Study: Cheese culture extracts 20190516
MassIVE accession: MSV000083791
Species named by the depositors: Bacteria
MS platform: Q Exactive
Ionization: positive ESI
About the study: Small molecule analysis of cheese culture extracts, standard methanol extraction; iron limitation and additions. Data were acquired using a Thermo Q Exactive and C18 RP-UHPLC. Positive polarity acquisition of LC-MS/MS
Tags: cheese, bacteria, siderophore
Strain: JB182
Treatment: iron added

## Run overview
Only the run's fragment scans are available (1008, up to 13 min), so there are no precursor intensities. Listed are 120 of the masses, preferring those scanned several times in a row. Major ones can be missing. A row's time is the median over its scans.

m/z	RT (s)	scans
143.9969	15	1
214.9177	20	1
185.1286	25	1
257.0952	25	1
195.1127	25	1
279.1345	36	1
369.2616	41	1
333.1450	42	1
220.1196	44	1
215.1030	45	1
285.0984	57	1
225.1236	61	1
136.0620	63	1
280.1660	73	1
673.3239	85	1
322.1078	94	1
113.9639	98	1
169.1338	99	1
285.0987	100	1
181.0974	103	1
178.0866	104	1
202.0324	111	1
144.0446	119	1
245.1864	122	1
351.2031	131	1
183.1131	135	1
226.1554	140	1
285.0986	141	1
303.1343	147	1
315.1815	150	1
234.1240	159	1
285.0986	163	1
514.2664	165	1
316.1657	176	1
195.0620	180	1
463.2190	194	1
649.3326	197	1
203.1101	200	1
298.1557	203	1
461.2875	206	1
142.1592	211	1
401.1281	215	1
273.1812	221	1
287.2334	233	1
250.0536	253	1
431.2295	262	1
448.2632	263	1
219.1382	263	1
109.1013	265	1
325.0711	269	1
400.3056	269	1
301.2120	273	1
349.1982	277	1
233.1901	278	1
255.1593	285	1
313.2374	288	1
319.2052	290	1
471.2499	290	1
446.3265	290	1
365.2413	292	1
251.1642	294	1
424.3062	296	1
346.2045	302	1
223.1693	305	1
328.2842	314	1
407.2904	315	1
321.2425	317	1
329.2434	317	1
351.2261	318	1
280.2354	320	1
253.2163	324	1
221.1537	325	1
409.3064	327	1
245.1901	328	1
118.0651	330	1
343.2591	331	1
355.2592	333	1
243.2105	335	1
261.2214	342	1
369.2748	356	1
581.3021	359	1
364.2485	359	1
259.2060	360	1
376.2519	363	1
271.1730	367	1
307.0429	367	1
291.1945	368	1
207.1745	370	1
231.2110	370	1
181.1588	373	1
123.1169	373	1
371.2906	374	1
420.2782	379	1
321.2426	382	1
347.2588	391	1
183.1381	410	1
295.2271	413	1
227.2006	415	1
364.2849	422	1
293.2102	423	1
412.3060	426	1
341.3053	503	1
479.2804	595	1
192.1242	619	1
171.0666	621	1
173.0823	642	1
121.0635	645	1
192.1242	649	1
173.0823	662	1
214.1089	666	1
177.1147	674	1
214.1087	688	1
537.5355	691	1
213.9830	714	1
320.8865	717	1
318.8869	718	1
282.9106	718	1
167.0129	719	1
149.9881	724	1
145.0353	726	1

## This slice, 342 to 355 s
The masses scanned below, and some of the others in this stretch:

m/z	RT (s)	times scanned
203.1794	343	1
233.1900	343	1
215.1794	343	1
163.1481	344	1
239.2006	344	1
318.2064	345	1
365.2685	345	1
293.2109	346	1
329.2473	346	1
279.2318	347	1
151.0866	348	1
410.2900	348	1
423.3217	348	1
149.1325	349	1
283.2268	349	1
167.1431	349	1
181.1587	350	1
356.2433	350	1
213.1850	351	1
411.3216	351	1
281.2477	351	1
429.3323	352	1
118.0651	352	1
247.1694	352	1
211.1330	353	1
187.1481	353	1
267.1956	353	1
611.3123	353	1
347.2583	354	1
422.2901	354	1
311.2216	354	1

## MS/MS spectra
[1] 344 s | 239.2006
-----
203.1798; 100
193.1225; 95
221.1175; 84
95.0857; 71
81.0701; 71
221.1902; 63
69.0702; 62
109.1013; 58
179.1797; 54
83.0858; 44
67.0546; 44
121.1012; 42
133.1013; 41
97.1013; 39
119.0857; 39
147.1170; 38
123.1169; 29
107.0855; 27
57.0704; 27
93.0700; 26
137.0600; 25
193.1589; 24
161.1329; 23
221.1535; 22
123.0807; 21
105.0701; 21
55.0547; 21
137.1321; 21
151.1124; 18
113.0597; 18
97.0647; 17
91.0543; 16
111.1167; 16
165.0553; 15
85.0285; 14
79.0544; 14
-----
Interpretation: Composition C15H27O2+; not identified further. Estimated probability 1.00.
Peak assignments:
- m/z 55.0547 C4H7+
- m/z 57.0704 C4H9+
- m/z 67.0546 C5H7+
- m/z 69.0702 C5H9+
- m/z 79.0544 C6H7+
- m/z 81.0701 C6H9+
- m/z 83.0858 C6H11+
- m/z 85.0285 C4H5O2+
- m/z 91.0543 C7H7+
- m/z 93.0700 C7H9+
- m/z 95.0857 C7H11+
- m/z 97.0647 C6H9O+
- m/z 97.1013 C7H13+
- m/z 105.0701 C8H9+
- m/z 107.0855 C8H11+
- m/z 109.1013 C8H13+
- m/z 111.1167 C8H15+
- m/z 113.0597 C6H9O2+
- m/z 119.0857 C9H11+
- m/z 121.1012 C9H13+
- m/z 123.0807 C8H11O+
- m/z 123.1169 C9H15+
- m/z 137.1321 C10H17+
- m/z 151.1124 C10H15O+ (C5H12O lost)
- m/z 161.1329 C12H17+
- m/z 179.1797 C13H23+ (C2H4O2 lost)
- m/z 193.1589 C13H21O+ (C2H6O lost)
- m/z 203.1798 C15H23+ (2 H2O lost)
- m/z 221.1902 C15H25O+ (H2O lost)

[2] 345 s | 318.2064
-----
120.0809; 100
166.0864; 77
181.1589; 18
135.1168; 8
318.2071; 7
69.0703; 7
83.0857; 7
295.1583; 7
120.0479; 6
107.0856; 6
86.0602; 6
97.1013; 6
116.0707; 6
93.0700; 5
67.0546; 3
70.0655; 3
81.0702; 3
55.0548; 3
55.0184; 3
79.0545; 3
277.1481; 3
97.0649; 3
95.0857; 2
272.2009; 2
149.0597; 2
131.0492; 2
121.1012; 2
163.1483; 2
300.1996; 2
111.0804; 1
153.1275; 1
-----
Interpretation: Composition C19H28NO3+; not identified further. Estimated probability 1.00.
Peak assignments:
- m/z 69.0703 C5H9+
- m/z 83.0857 C6H11+
- m/z 86.0602 C4H8NO+
- m/z 93.0700 C7H9+
- m/z 97.1013 C7H13+
- m/z 107.0856 C8H11+
- m/z 116.0707 C5H10NO2+
- m/z 120.0809 C8H10N+
- m/z 135.1168 C10H15+
- m/z 166.0864 C9H12NO2+
- m/z 181.1589 C12H21O+
- m/z 318.2071 C19H28NO3+ (precursor)

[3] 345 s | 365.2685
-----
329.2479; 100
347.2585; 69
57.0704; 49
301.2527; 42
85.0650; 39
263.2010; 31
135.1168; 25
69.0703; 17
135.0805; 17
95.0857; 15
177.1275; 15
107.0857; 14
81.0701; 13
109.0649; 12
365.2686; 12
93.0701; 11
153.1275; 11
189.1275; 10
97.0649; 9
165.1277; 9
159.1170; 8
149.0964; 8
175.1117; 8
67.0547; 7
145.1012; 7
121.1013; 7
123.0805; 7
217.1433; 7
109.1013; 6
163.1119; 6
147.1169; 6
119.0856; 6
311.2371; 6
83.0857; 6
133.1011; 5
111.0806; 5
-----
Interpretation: Composition C22H37O4+; not identified further. Estimated probability 1.00.
Peak assignments:
- m/z 57.0704 C4H9+
- m/z 67.0547 C5H7+
- m/z 69.0703 C5H9+
- m/z 81.0701 C6H9+
- m/z 83.0857 C6H11+
- m/z 85.0650 C5H9O+
- m/z 93.0701 C7H9+
- m/z 95.0857 C7H11+
- m/z 97.0649 C6H9O+
- m/z 107.0857 C8H11+
- m/z 109.0649 C7H9O+
- m/z 109.1013 C8H13+
- m/z 111.0806 C7H11O+
- m/z 119.0856 C9H11+
- m/z 121.1013 C9H13+
- m/z 123.0805 C8H11O+
- m/z 133.1011 C10H13+
- m/z 135.0805 C9H11O+
- m/z 135.1168 C10H15+
- m/z 145.1012 C11H13+
- m/z 147.1169 C11H15+
- m/z 149.0964 C10H13O+
- m/z 153.1275 C10H17O+
- m/z 159.1170 C12H15+
- m/z 163.1119 C11H15O+
- m/z 165.1277 C11H17O+
- m/z 175.1117 C12H15O+
- m/z 177.1275 C12H17O+
- m/z 189.1275 C13H17O+
- m/z 217.1433 C11H21O4+
- m/z 263.2010 C17H27O2+
- m/z 301.2527 C21H33O+ (CH2O2 + H2O lost)
- m/z 311.2371 C22H31O+ (3 H2O lost)
- m/z 329.2479 C22H33O2+ (2 H2O lost)
- m/z 347.2585 C22H35O3+ (H2O lost)
- m/z 365.2686 C22H37O4+ (precursor)

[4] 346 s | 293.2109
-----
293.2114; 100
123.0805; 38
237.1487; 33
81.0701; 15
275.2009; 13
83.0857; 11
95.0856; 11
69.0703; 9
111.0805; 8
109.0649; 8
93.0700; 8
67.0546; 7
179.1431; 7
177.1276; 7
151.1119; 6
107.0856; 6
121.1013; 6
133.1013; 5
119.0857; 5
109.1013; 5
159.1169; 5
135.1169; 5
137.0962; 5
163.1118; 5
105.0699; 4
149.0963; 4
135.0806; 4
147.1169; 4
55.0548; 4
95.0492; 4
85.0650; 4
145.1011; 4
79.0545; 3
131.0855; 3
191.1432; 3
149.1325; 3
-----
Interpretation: Composition C18H29O3+; not identified further. Estimated probability 1.00. Likely class: Fatty Acyls.
Peak assignments:
- m/z 55.0548 C4H7+
- m/z 67.0546 C5H7+
- m/z 69.0703 C5H9+
- m/z 79.0545 C6H7+
- m/z 81.0701 C6H9+
- m/z 83.0857 C6H11+
- m/z 85.0650 C5H9O+
- m/z 93.0700 C7H9+
- m/z 95.0492 C6H7O+
- m/z 95.0856 C7H11+
- m/z 105.0699 C8H9+
- m/z 107.0856 C8H11+
- m/z 109.0649 C7H9O+
- m/z 109.1013 C8H13+
- m/z 111.0805 C7H11O+
- m/z 119.0857 C9H11+
- m/z 121.1013 C9H13+
- m/z 123.0805 C8H11O+
- m/z 131.0855 C10H11+
- m/z 133.1013 C10H13+
- m/z 135.0806 C9H11O+
- m/z 135.1169 C10H15+
- m/z 137.0962 C9H13O+
- m/z 145.1011 C11H13+
- m/z 147.1169 C11H15+
- m/z 149.0963 C10H13O+
- m/z 149.1325 C11H17+
- m/z 151.1119 C10H15O+
- m/z 159.1169 C12H15+
- m/z 163.1118 C11H15O+
- m/z 177.1276 C12H17O+
- m/z 179.1431 C12H19O+
- m/z 191.1432 C13H19O+
- m/z 237.1487 C14H21O3+ (C4H8 lost)
- m/z 275.2009 C18H27O2+ (H2O lost)
- m/z 293.2114 C18H29O3+ (precursor)

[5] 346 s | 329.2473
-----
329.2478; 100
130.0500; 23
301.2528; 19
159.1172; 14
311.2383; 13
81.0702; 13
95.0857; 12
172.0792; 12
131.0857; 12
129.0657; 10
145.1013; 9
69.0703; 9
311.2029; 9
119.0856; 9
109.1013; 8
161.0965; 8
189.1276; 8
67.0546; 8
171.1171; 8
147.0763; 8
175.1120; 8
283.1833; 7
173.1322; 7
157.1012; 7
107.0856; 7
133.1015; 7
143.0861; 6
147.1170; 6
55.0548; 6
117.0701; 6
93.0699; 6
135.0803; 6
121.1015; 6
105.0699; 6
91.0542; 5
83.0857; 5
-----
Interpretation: Precursor loses CO to 301.2528. Small ions: 173.1322 C13H17+, 171.1171 C13H15+, 159.1172 C12H15+, 157.1012 C12H13+, 147.1170 C11H15+, 145.1013 C11H13+, 143.0861 C11H11+, 135.0803 C9H11O+, 133.1015 C10H13+, 131.0857 C10H11+, 129.0657 C5H9N2O2+, 121.1015 C9H13+, 119.0856 C9H11+, 117.0701 C9H9+, 109.1013 C8H13+, 107.0856 C8H11+, 105.0699 C8H9+, 95.0857 C7H11+, 93.0699 C7H9+, 91.0542 C7H7+, 83.0857 C6H11+, 81.0702 C6H9+, 69.0703 C5H9+, 67.0546 C5H7+, 55.0548 C4H7+.

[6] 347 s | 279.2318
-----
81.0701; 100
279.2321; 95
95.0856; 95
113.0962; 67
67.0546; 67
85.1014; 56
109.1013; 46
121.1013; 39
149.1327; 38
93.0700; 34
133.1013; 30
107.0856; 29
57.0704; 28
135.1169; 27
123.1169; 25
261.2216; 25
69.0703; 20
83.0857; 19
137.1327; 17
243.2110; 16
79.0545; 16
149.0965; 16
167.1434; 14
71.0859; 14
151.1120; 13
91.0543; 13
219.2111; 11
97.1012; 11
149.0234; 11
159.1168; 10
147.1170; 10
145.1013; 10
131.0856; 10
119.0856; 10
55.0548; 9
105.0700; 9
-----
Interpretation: Composition C18H31O2+; not identified further. Estimated probability 1.00.
Peak assignments:
- m/z 55.0548 C4H7+
- m/z 57.0704 C4H9+
- m/z 67.0546 C5H7+
- m/z 69.0703 C5H9+
- m/z 71.0859 C5H11+
- m/z 79.0545 C6H7+
- m/z 81.0701 C6H9+
- m/z 83.0857 C6H11+
- m/z 85.1014 C6H13+
- m/z 91.0543 C7H7+
- m/z 93.0700 C7H9+
- m/z 95.0856 C7H11+
- m/z 97.1012 C7H13+
- m/z 105.0700 C8H9+
- m/z 107.0856 C8H11+
- m/z 109.1013 C8H13+
- m/z 113.0962 C7H13O+
- m/z 119.0856 C9H11+
- m/z 121.1013 C9H13+
- m/z 123.1169 C9H15+
- m/z 131.0856 C10H11+
- m/z 133.1013 C10H13+
- m/z 135.1169 C10H15+
- m/z 137.1327 C10H17+
- m/z 145.1013 C11H13+
- m/z 147.1170 C11H15+
- m/z 149.0965 C10H13O+
- m/z 149.1327 C11H17+
- m/z 151.1120 C10H15O+
- m/z 167.1434 C11H19O+
- m/z 219.2111 C16H27+ (C2H4O2 lost)
- m/z 243.2110 C18H27+ (2 H2O lost)
- m/z 261.2216 C18H29O+ (H2O lost)
- m/z 279.2321 C18H31O2+ (precursor)

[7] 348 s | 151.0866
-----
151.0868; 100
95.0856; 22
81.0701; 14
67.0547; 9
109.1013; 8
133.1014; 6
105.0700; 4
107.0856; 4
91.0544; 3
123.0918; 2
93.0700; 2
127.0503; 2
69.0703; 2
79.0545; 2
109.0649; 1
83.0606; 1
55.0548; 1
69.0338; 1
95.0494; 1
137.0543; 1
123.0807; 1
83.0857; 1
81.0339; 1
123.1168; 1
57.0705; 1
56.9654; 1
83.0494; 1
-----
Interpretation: Composition C8H11N2O+; not identified further. Estimated probability 0.99.
Peak assignments:
- m/z 55.0548 C4H7+ (C4H4N2O lost)
- m/z 67.0547 C5H7+ (C3H4N2O lost)
- m/z 69.0338 C4H5O+ (C4H6N2 lost)
- m/z 69.0703 C5H9+ (C3H2N2O lost)
- m/z 79.0545 C6H7+ (C2H4N2O lost)
- m/z 81.0701 C6H9+ (C2H2N2O lost)
- m/z 83.0606 C4H7N2+ (C4H4O lost)
- m/z 91.0544 C7H7+ (CH4N2O lost)
- m/z 93.0700 C7H9+ (CH2N2O lost)
- m/z 95.0494 C6H7O+ (C2H4N2 lost)
- m/z 95.0856 C7H11+ (CN2O lost)
- m/z 109.0649 C7H9O+ (CH2N2 lost)
- m/z 123.0918 C7H11N2+ (CO lost)
- m/z 151.0868 C8H11N2O+ (precursor)

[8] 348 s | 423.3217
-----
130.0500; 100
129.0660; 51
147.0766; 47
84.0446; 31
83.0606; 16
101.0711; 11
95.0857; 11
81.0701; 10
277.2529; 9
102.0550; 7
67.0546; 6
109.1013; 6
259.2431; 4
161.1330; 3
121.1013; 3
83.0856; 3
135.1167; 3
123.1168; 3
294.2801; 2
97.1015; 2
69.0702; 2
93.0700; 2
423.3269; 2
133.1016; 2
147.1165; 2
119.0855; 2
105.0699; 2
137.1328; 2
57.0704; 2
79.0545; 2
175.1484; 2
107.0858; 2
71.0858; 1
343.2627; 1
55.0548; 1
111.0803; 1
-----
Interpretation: Ion C24H43N2O4+, likely [M+H]+ of C24H42N2O4; structure open. Estimated probability 0.91. Likely class: Carboxylic acids and derivatives.
Peak assignments:
- m/z 67.0546 C5H7+
- m/z 81.0701 C6H9+
- m/z 83.0606 C4H7N2+
- m/z 84.0446 C4H6NO+
- m/z 95.0857 C7H11+
- m/z 101.0711 C4H9N2O+
- m/z 102.0550 C4H8NO2+
- m/z 109.1013 C8H13+
- m/z 129.0660 C5H9N2O2+
- m/z 130.0500 C5H8NO3+
- m/z 147.0766 C5H11N2O3+
- m/z 259.2431 C19H31+
- m/z 277.2529 C19H33O+
- m/z 423.3269 C24H43N2O4+ (precursor)

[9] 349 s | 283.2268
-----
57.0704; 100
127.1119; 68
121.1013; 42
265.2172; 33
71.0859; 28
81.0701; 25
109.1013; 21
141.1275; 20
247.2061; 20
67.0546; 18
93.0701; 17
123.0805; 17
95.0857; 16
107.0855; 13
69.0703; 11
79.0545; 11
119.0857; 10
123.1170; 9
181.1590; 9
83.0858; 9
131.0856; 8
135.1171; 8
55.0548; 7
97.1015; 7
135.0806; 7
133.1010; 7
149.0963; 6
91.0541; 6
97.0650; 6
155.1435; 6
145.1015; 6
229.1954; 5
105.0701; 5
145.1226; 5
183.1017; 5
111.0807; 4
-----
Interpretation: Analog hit: 8-hydroxy-8-(3-octyloxiran-2-yl)octanoic acid | CCCCCCCCC1OC1C(O)CCCCCCC(=O)O | [M+H-H2O]+ | delta -14.0157 | -CH2. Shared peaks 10, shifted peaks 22. That gives C17H31O3+. Treat the relationship as a lead only.
Peak assignments:
- m/z 55.0548 C4H7+
- m/z 57.0704 C4H9+
- m/z 67.0546 C5H7+
- m/z 69.0703 C5H9+
- m/z 71.0859 C5H11+
- m/z 79.0545 C6H7+
- m/z 81.0701 C6H9+
- m/z 83.0858 C6H11+
- m/z 91.0541 C7H7+
- m/z 93.0701 C7H9+
- m/z 95.0857 C7H11+
- m/z 97.0650 C6H9O+
- m/z 97.1015 C7H13+
- m/z 105.0701 C8H9+
- m/z 107.0855 C8H11+
- m/z 109.1013 C8H13+
- m/z 111.0807 C7H11O+
- m/z 119.0857 C9H11+
- m/z 121.1013 C9H13+
- m/z 123.0805 C8H11O+
- m/z 123.1170 C9H15+
- m/z 127.1119 C8H15O+
- m/z 131.0856 C10H11+
- m/z 133.1010 C10H13+
- m/z 135.0806 C9H11O+
- m/z 135.1171 C10H15+
- m/z 141.1275 C9H17O+
- m/z 145.1015 C11H13+
- m/z 149.0963 C10H13O+
- m/z 155.1435 C10H19O+
- m/z 229.1954 C17H25+ (3 H2O lost)
- m/z 247.2061 C17H27O+ (2 H2O lost)
- m/z 265.2172 C17H29O2+ (H2O lost)

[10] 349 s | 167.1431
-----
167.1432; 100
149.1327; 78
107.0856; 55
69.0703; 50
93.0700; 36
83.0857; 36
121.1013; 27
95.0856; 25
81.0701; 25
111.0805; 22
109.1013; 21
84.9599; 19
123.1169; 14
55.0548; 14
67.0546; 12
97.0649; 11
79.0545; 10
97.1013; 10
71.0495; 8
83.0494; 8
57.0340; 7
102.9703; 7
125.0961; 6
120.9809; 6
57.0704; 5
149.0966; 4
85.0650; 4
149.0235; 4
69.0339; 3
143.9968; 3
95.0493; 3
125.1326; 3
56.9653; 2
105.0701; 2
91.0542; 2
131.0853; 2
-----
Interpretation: Composition C11H19O+; not identified further. Estimated probability 1.00.
Peak assignments:
- m/z 55.0548 C4H7+
- m/z 57.0340 C3H5O+
- m/z 57.0704 C4H9+
- m/z 67.0546 C5H7+
- m/z 69.0339 C4H5O+ (C7H14 lost)
- m/z 69.0703 C5H9+ (C6H10O lost)
- m/z 71.0495 C4H7O+ (C7H12 lost)
- m/z 79.0545 C6H7+ (C5H12O lost)
- m/z 81.0701 C6H9+ (C5H10O lost)
- m/z 83.0494 C5H7O+ (C6H12 lost)
- m/z 83.0857 C6H11+ (C5H8O lost)
- m/z 85.0650 C5H9O+ (C6H10 lost)
- m/z 93.0700 C7H9+ (C4H10O lost)
- m/z 95.0856 C7H11+ (C4H8O lost)
- m/z 97.0649 C6H9O+ (C5H10 lost)
- m/z 97.1013 C7H13+ (C4H6O lost)
- m/z 107.0856 C8H11+ (C3H8O lost)
- m/z 109.1013 C8H13+ (C3H6O lost)
- m/z 111.0805 C7H11O+ (C4H8 lost)
- m/z 121.1013 C9H13+ (C2H6O lost)
- m/z 123.1169 C9H15+ (C2H4O lost)
- m/z 125.0961 C8H13O+ (C3H6 lost)
- m/z 149.1327 C11H17+ (H2O lost)
- m/z 167.1432 C11H19O+ (precursor)

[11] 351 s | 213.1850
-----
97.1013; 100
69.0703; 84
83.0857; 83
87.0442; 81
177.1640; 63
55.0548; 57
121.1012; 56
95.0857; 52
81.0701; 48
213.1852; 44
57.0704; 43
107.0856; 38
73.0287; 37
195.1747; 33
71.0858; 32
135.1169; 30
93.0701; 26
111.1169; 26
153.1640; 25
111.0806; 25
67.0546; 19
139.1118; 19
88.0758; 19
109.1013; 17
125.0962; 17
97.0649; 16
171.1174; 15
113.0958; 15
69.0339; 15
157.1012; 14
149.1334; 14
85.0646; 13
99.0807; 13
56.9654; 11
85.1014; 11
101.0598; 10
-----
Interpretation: Composition C13H25O2+; not identified further. Estimated probability 1.00.
Structure candidates, most likely first:
- 13-Hydroxytridecanoic acid, O=C(O)CCCCCCCCCCCCO as [M+H-H2O]+, p=0.04
- delta-Tridecalactone, CCCCCCCCC1CCCC(=O)O1 as [M+H]+, p=0.04
- 8-hydroxytridecanoic acid, CCCCCC(O)CCCCCCC(=O)O as [M+H-H2O]+, p=0.03
- something else, p=0.89
Peak assignments:
- m/z 55.0548 C4H7+
- m/z 57.0704 C4H9+
- m/z 67.0546 C5H7+
- m/z 69.0339 C4H5O+
- m/z 69.0703 C5H9+
- m/z 71.0858 C5H11+
- m/z 73.0287 C3H5O2+
- m/z 81.0701 C6H9+
- m/z 83.0857 C6H11+
- m/z 85.0646 C5H9O+
- m/z 85.1014 C6H13+
- m/z 87.0442 C4H7O2+
- m/z 93.0701 C7H9+
- m/z 95.0857 C7H11+
- m/z 97.0649 C6H9O+
- m/z 97.1013 C7H13+
- m/z 99.0807 C6H11O+
- m/z 101.0598 C5H9O2+
- m/z 107.0856 C8H11+
- m/z 109.1013 C8H13+
- m/z 111.0806 C7H11O+
- m/z 111.1169 C8H15+
- m/z 113.0958 C7H13O+
- m/z 125.0962 C8H13O+ (C5H12O lost)
- m/z 135.1169 C10H15+
- m/z 139.1118 C9H15O+ (C4H10O lost)
- m/z 149.1334 C11H17+
- m/z 153.1640 C11H21+ (C2H4O2 lost)
- m/z 177.1640 C13H21+ (2 H2O lost)
- m/z 195.1747 C13H23O+ (H2O lost)
- m/z 213.1852 C13H25O2+ (precursor)

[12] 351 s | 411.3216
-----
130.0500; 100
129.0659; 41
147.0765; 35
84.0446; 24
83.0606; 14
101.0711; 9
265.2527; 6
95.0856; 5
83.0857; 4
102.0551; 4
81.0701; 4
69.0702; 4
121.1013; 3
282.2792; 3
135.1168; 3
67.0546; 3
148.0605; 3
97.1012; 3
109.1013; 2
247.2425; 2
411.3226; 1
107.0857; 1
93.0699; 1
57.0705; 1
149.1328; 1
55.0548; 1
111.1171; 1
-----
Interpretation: A weak lead: FA 18:1 amide of glutamine, C23H42N2O4, [M+H]+. Estimated probability 0.53.
Peak assignments:
- m/z 83.0606 C4H7N2+
- m/z 83.0857 C6H11+
- m/z 84.0446 C4H6NO+
- m/z 95.0856 C7H11+
- m/z 101.0711 C4H9N2O+
- m/z 102.0551 C4H8NO2+
- m/z 129.0659 C5H9N2O2+
- m/z 130.0500 C5H8NO3+
- m/z 147.0765 C5H11N2O3+
- m/z 265.2527 C18H33O+
- m/z 411.3226 C23H43N2O4+ (precursor)

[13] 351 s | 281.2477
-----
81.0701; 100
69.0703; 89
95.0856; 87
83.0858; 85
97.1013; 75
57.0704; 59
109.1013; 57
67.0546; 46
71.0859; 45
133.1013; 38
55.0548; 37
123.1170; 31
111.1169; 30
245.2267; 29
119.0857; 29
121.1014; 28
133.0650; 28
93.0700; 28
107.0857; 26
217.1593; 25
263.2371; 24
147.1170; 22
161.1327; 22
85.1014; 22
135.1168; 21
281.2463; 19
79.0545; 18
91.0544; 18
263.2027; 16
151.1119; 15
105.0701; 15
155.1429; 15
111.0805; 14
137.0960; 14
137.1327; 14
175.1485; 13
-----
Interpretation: Composition C18H33O2+; not identified further. Estimated probability 1.00. Likely class: Fatty Acyls.
Peak assignments:
- m/z 55.0548 C4H7+
- m/z 57.0704 C4H9+
- m/z 67.0546 C5H7+
- m/z 69.0703 C5H9+
- m/z 71.0859 C5H11+
- m/z 79.0545 C6H7+
- m/z 81.0701 C6H9+
- m/z 83.0858 C6H11+
- m/z 85.1014 C6H13+
- m/z 91.0544 C7H7+
- m/z 93.0700 C7H9+
- m/z 95.0856 C7H11+
- m/z 97.1013 C7H13+
- m/z 105.0701 C8H9+
- m/z 107.0857 C8H11+
- m/z 109.1013 C8H13+
- m/z 111.0805 C7H11O+
- m/z 111.1169 C8H15+
- m/z 119.0857 C9H11+
- m/z 121.1014 C9H13+
- m/z 123.1170 C9H15+
- m/z 133.1013 C10H13+
- m/z 135.1168 C10H15+
- m/z 137.0960 C9H13O+
- m/z 137.1327 C10H17+
- m/z 147.1170 C11H15+
- m/z 151.1119 C10H15O+
- m/z 155.1429 C10H19O+
- m/z 245.2267 C18H29+ (2 H2O lost)
- m/z 263.2371 C18H31O+ (H2O lost)
- m/z 281.2463 C18H33O2+ (precursor)

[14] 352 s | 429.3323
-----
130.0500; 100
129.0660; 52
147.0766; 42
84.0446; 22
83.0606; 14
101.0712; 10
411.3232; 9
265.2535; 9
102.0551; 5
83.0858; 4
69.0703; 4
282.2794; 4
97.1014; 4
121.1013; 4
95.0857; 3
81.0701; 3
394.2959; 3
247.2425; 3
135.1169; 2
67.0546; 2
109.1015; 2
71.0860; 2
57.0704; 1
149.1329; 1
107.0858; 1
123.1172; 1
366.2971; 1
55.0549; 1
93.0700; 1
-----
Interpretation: Ion C23H45N2O5+, likely [M+H]+ of C23H44N2O5; structure open. Estimated probability 0.99.
Peak assignments:
- m/z 83.0606 C4H7N2+
- m/z 83.0858 C6H11+
- m/z 84.0446 C4H6NO+
- m/z 101.0712 C4H9N2O+
- m/z 102.0551 C4H8NO2+
- m/z 129.0660 C5H9N2O2+
- m/z 130.0500 C5H8NO3+
- m/z 147.0766 C5H11N2O3+
- m/z 265.2535 C18H33O+
- m/z 411.3232 C23H43N2O4+ (H2O lost)

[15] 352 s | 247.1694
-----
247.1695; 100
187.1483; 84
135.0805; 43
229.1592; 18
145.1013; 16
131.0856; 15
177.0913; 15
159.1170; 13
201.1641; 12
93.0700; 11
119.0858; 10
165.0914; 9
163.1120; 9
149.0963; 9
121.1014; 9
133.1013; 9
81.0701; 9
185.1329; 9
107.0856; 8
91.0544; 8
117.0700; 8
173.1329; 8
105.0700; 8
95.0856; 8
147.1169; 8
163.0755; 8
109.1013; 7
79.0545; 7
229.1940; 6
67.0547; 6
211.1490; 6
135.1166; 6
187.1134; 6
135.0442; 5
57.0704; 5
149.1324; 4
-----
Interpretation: Composition C16H23O2+; not identified further. Estimated probability 1.00.
Peak assignments:
- m/z 57.0704 C4H9+
- m/z 67.0547 C5H7+
- m/z 79.0545 C6H7+
- m/z 81.0701 C6H9+
- m/z 91.0544 C7H7+
- m/z 93.0700 C7H9+
- m/z 95.0856 C7H11+
- m/z 105.0700 C8H9+
- m/z 107.0856 C8H11+
- m/z 109.1013 C8H13+
- m/z 117.0700 C9H9+
- m/z 119.0858 C9H11+
- m/z 121.1014 C9H13+
- m/z 131.0856 C10H11+
- m/z 133.1013 C10H13+
- m/z 135.0442 C8H7O2+
- m/z 135.0805 C9H11O+
- m/z 135.1166 C10H15+
- m/z 145.1013 C11H13+
- m/z 147.1169 C11H15+
- m/z 149.0963 C10H13O+ (C6H10O lost)
- m/z 149.1324 C11H17+ (C5H6O2 lost)
- m/z 159.1170 C12H15+ (C4H8O2 lost)
- m/z 163.0755 C10H11O2+ (C6H12 lost)
- m/z 163.1120 C11H15O+ (C5H8O lost)
- m/z 165.0914 C10H13O2+ (C6H10 lost)
- m/z 173.1329 C13H17+ (C3H6O2 lost)
- m/z 177.0913 C11H13O2+ (C5H10 lost)
- m/z 185.1329 C14H17+ (C2H6O2 lost)
- m/z 187.1483 C14H19+ (C2H4O2 lost)
- m/z 201.1641 C15H21+ (CH2O2 lost)
- m/z 211.1490 C16H19+ (2 H2O lost)
- m/z 229.1592 C16H21O+ (H2O lost)
- m/z 247.1695 C16H23O2+ (precursor)

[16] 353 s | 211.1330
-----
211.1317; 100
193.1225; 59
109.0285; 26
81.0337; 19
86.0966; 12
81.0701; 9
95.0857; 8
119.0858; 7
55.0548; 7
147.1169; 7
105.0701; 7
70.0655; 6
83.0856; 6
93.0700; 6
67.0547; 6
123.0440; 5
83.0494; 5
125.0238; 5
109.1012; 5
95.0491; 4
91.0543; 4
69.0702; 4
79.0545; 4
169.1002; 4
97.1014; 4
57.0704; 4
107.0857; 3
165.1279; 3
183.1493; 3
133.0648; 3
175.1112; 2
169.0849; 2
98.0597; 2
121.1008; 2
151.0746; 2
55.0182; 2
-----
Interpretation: Precursor loses H2O to 193.1225, CH2O2 + H2O to 147.1169. Small ions: 165.1279 C11H17O+, 147.1169 C11H15+, 125.0238 C6H5O3+, 123.0440 C7H7O2+, 119.0858 C9H11+, 109.1012 C8H13+, 109.0285 C6H5O2+, 107.0857 C8H11+, 105.0701 C8H9+, 97.1014 C7H13+, 95.0857 C7H11+, 95.0491 C6H7O+, 93.0700 C7H9+, 91.0543 C7H7+, 86.0966 C5H12N+, 83.0856 C6H11+, 83.0494 C5H7O+, 81.0701 C6H9+, 81.0337 C5H5O+, 79.0545 C6H7+, 69.0702 C5H9+, 67.0547 C5H7+, 57.0704 C4H9+, 55.0548 C4H7+.

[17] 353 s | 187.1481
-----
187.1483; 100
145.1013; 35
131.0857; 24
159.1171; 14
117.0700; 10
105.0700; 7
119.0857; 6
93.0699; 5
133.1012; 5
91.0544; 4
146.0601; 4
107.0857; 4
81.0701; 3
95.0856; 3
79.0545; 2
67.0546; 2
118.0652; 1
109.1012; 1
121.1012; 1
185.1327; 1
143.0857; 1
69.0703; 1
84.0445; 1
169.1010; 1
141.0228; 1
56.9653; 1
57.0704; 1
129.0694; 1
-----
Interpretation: Composition C14H19+; not identified further. Estimated probability 1.00.
Peak assignments:
- m/z 67.0546 C5H7+
- m/z 79.0545 C6H7+
- m/z 81.0701 C6H9+
- m/z 91.0544 C7H7+ (C7H12 lost)
- m/z 93.0699 C7H9+ (C7H10 lost)
- m/z 95.0856 C7H11+ (C7H8 lost)
- m/z 105.0700 C8H9+ (C6H10 lost)
- m/z 107.0857 C8H11+ (C6H8 lost)
- m/z 117.0700 C9H9+ (C5H10 lost)
- m/z 119.0857 C9H11+ (C5H8 lost)
- m/z 131.0857 C10H11+ (C4H8 lost)
- m/z 133.1012 C10H13+ (C4H6 lost)
- m/z 145.1013 C11H13+ (C3H6 lost)
- m/z 159.1171 C12H15+ (C2H4 lost)
- m/z 187.1483 C14H19+ (precursor)

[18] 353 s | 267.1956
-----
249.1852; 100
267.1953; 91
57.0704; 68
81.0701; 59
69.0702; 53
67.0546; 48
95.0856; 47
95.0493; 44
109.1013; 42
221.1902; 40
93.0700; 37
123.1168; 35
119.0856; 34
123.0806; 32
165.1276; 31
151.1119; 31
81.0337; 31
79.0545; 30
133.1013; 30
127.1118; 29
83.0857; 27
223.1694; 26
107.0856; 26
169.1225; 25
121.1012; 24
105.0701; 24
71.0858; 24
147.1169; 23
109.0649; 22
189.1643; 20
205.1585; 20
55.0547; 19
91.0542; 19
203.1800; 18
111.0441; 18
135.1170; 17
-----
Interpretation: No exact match. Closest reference: FA 18:3;O ([M+H]+ 295.2268), shifted by -28.0313 (-C2H4). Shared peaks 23, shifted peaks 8. Likely C16H26O3, observed as [M+H]+. Treat the relationship as a lead only.
Peak assignments:
- m/z 55.0547 C4H7+
- m/z 57.0704 C4H9+
- m/z 67.0546 C5H7+
- m/z 69.0702 C5H9+
- m/z 71.0858 C5H11+
- m/z 79.0545 C6H7+
- m/z 81.0337 C5H5O+
- m/z 81.0701 C6H9+
- m/z 83.0857 C6H11+
- m/z 91.0542 C7H7+
- m/z 93.0700 C7H9+
- m/z 95.0493 C6H7O+
- m/z 95.0856 C7H11+
- m/z 105.0701 C8H9+
- m/z 107.0856 C8H11+
- m/z 109.0649 C7H9O+
- m/z 109.1013 C8H13+
- m/z 119.0856 C9H11+
- m/z 121.1012 C9H13+
- m/z 123.0806 C8H11O+
- m/z 123.1168 C9H15+
- m/z 133.1013 C10H13+
- m/z 135.1170 C10H15+
- m/z 147.1169 C11H15+
- m/z 151.1119 C10H15O+
- m/z 165.1276 C11H17O+
- m/z 221.1902 C15H25O+ (CH2O2 lost)
- m/z 249.1852 C16H25O2+ (H2O lost)
- m/z 267.1953 C16H27O3+ (precursor)

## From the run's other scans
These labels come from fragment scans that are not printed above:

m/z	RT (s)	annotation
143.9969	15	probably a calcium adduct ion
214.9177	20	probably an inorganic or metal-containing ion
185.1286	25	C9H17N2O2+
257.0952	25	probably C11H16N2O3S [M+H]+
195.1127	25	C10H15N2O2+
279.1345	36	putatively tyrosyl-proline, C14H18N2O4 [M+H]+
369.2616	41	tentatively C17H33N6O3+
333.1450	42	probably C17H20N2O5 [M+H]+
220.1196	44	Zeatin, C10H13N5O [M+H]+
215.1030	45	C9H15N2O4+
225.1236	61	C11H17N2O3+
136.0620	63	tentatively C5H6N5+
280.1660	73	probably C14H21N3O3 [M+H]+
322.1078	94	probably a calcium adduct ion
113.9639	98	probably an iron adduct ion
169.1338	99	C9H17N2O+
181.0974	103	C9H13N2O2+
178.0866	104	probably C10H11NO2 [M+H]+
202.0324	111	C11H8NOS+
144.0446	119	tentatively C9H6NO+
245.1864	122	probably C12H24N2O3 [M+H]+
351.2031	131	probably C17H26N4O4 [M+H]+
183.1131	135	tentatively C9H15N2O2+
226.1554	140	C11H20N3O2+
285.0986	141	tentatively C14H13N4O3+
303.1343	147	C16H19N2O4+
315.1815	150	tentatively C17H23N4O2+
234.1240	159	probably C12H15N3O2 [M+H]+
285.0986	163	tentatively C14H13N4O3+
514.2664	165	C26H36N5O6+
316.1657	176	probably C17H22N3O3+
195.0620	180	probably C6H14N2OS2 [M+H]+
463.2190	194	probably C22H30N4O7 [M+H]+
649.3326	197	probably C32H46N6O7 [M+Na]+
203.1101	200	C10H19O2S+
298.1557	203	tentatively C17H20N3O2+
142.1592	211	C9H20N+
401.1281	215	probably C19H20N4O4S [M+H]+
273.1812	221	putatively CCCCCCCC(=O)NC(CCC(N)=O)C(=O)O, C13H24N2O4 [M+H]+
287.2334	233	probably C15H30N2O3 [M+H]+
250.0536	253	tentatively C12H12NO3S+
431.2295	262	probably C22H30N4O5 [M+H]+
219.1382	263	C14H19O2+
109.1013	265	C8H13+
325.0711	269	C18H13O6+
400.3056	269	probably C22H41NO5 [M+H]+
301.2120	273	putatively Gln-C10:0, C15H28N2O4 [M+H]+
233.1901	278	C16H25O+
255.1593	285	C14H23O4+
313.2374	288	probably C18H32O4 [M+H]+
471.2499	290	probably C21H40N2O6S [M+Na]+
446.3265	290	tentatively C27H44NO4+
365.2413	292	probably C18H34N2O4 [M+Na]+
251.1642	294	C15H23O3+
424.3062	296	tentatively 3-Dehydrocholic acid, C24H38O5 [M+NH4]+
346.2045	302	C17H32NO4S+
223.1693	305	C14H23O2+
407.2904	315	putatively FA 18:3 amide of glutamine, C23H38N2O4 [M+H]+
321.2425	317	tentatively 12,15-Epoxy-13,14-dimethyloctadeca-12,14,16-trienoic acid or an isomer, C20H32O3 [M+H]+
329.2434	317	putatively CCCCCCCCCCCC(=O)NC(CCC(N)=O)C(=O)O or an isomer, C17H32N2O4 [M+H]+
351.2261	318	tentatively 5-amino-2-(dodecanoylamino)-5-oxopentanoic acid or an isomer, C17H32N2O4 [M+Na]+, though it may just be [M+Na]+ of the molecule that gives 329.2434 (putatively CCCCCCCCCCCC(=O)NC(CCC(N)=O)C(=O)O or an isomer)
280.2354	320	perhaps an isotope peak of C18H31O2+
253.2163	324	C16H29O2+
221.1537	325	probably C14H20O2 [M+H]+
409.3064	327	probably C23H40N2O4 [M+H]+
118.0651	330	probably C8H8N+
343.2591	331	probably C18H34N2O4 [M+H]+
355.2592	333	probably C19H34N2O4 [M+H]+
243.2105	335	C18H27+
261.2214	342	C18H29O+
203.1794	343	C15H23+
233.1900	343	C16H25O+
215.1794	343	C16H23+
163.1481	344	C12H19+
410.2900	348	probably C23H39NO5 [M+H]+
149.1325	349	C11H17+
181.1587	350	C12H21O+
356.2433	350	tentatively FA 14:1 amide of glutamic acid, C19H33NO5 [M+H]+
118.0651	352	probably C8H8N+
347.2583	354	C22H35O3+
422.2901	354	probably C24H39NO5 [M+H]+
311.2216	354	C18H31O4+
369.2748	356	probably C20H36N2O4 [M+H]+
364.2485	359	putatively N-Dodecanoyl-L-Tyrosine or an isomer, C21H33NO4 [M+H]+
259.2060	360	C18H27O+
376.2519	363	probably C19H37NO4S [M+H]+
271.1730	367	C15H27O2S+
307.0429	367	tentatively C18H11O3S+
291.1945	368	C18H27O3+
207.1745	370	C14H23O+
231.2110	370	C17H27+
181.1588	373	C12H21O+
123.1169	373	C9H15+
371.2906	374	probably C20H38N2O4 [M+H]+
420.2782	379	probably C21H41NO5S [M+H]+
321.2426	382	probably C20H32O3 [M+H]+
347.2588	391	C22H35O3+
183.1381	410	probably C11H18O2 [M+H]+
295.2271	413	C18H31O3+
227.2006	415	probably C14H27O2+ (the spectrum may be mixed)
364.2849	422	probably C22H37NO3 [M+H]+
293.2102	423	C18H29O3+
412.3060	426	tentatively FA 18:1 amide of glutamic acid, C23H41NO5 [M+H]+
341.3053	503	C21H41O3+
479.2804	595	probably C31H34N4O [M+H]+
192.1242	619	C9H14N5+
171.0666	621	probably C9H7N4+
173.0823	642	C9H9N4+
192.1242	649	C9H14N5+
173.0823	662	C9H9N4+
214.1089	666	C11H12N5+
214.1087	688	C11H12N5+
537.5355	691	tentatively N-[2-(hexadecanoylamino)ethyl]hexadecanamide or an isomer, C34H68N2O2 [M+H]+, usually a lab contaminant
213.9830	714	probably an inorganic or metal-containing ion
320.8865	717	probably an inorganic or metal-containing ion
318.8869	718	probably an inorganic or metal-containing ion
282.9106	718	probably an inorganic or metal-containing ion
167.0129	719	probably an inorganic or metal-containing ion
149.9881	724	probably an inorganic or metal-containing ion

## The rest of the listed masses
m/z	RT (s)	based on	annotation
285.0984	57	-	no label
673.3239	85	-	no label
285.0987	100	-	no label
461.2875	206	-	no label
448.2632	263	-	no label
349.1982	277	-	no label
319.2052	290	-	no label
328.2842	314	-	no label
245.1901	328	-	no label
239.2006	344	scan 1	C15H27O2+
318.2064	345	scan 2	C19H28NO3+
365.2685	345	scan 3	C22H37O4+
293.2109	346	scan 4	C18H29O3+
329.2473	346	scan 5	no label
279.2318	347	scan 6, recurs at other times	C18H31O2+ (perhaps background, or a peak's tail)
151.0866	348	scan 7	C8H11N2O+
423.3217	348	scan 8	probably C24H42N2O4 [M+H]+
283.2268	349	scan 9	C17H31O3+
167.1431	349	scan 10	C11H19O+
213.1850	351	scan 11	C13H25O2+
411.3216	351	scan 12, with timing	tentatively FA 18:1 amide of glutamine, C23H42N2O4 [M+H]+, though it may just be [M+H-H2O]+ of the molecule that gives 429.3323 (C23H44N2O5)
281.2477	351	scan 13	C18H33O2+
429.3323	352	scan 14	probably C23H44N2O5 [M+H]+
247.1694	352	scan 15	C16H23O2+
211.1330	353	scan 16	no label
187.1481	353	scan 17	C14H19+
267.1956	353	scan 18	probably C16H26O3 [M+H]+
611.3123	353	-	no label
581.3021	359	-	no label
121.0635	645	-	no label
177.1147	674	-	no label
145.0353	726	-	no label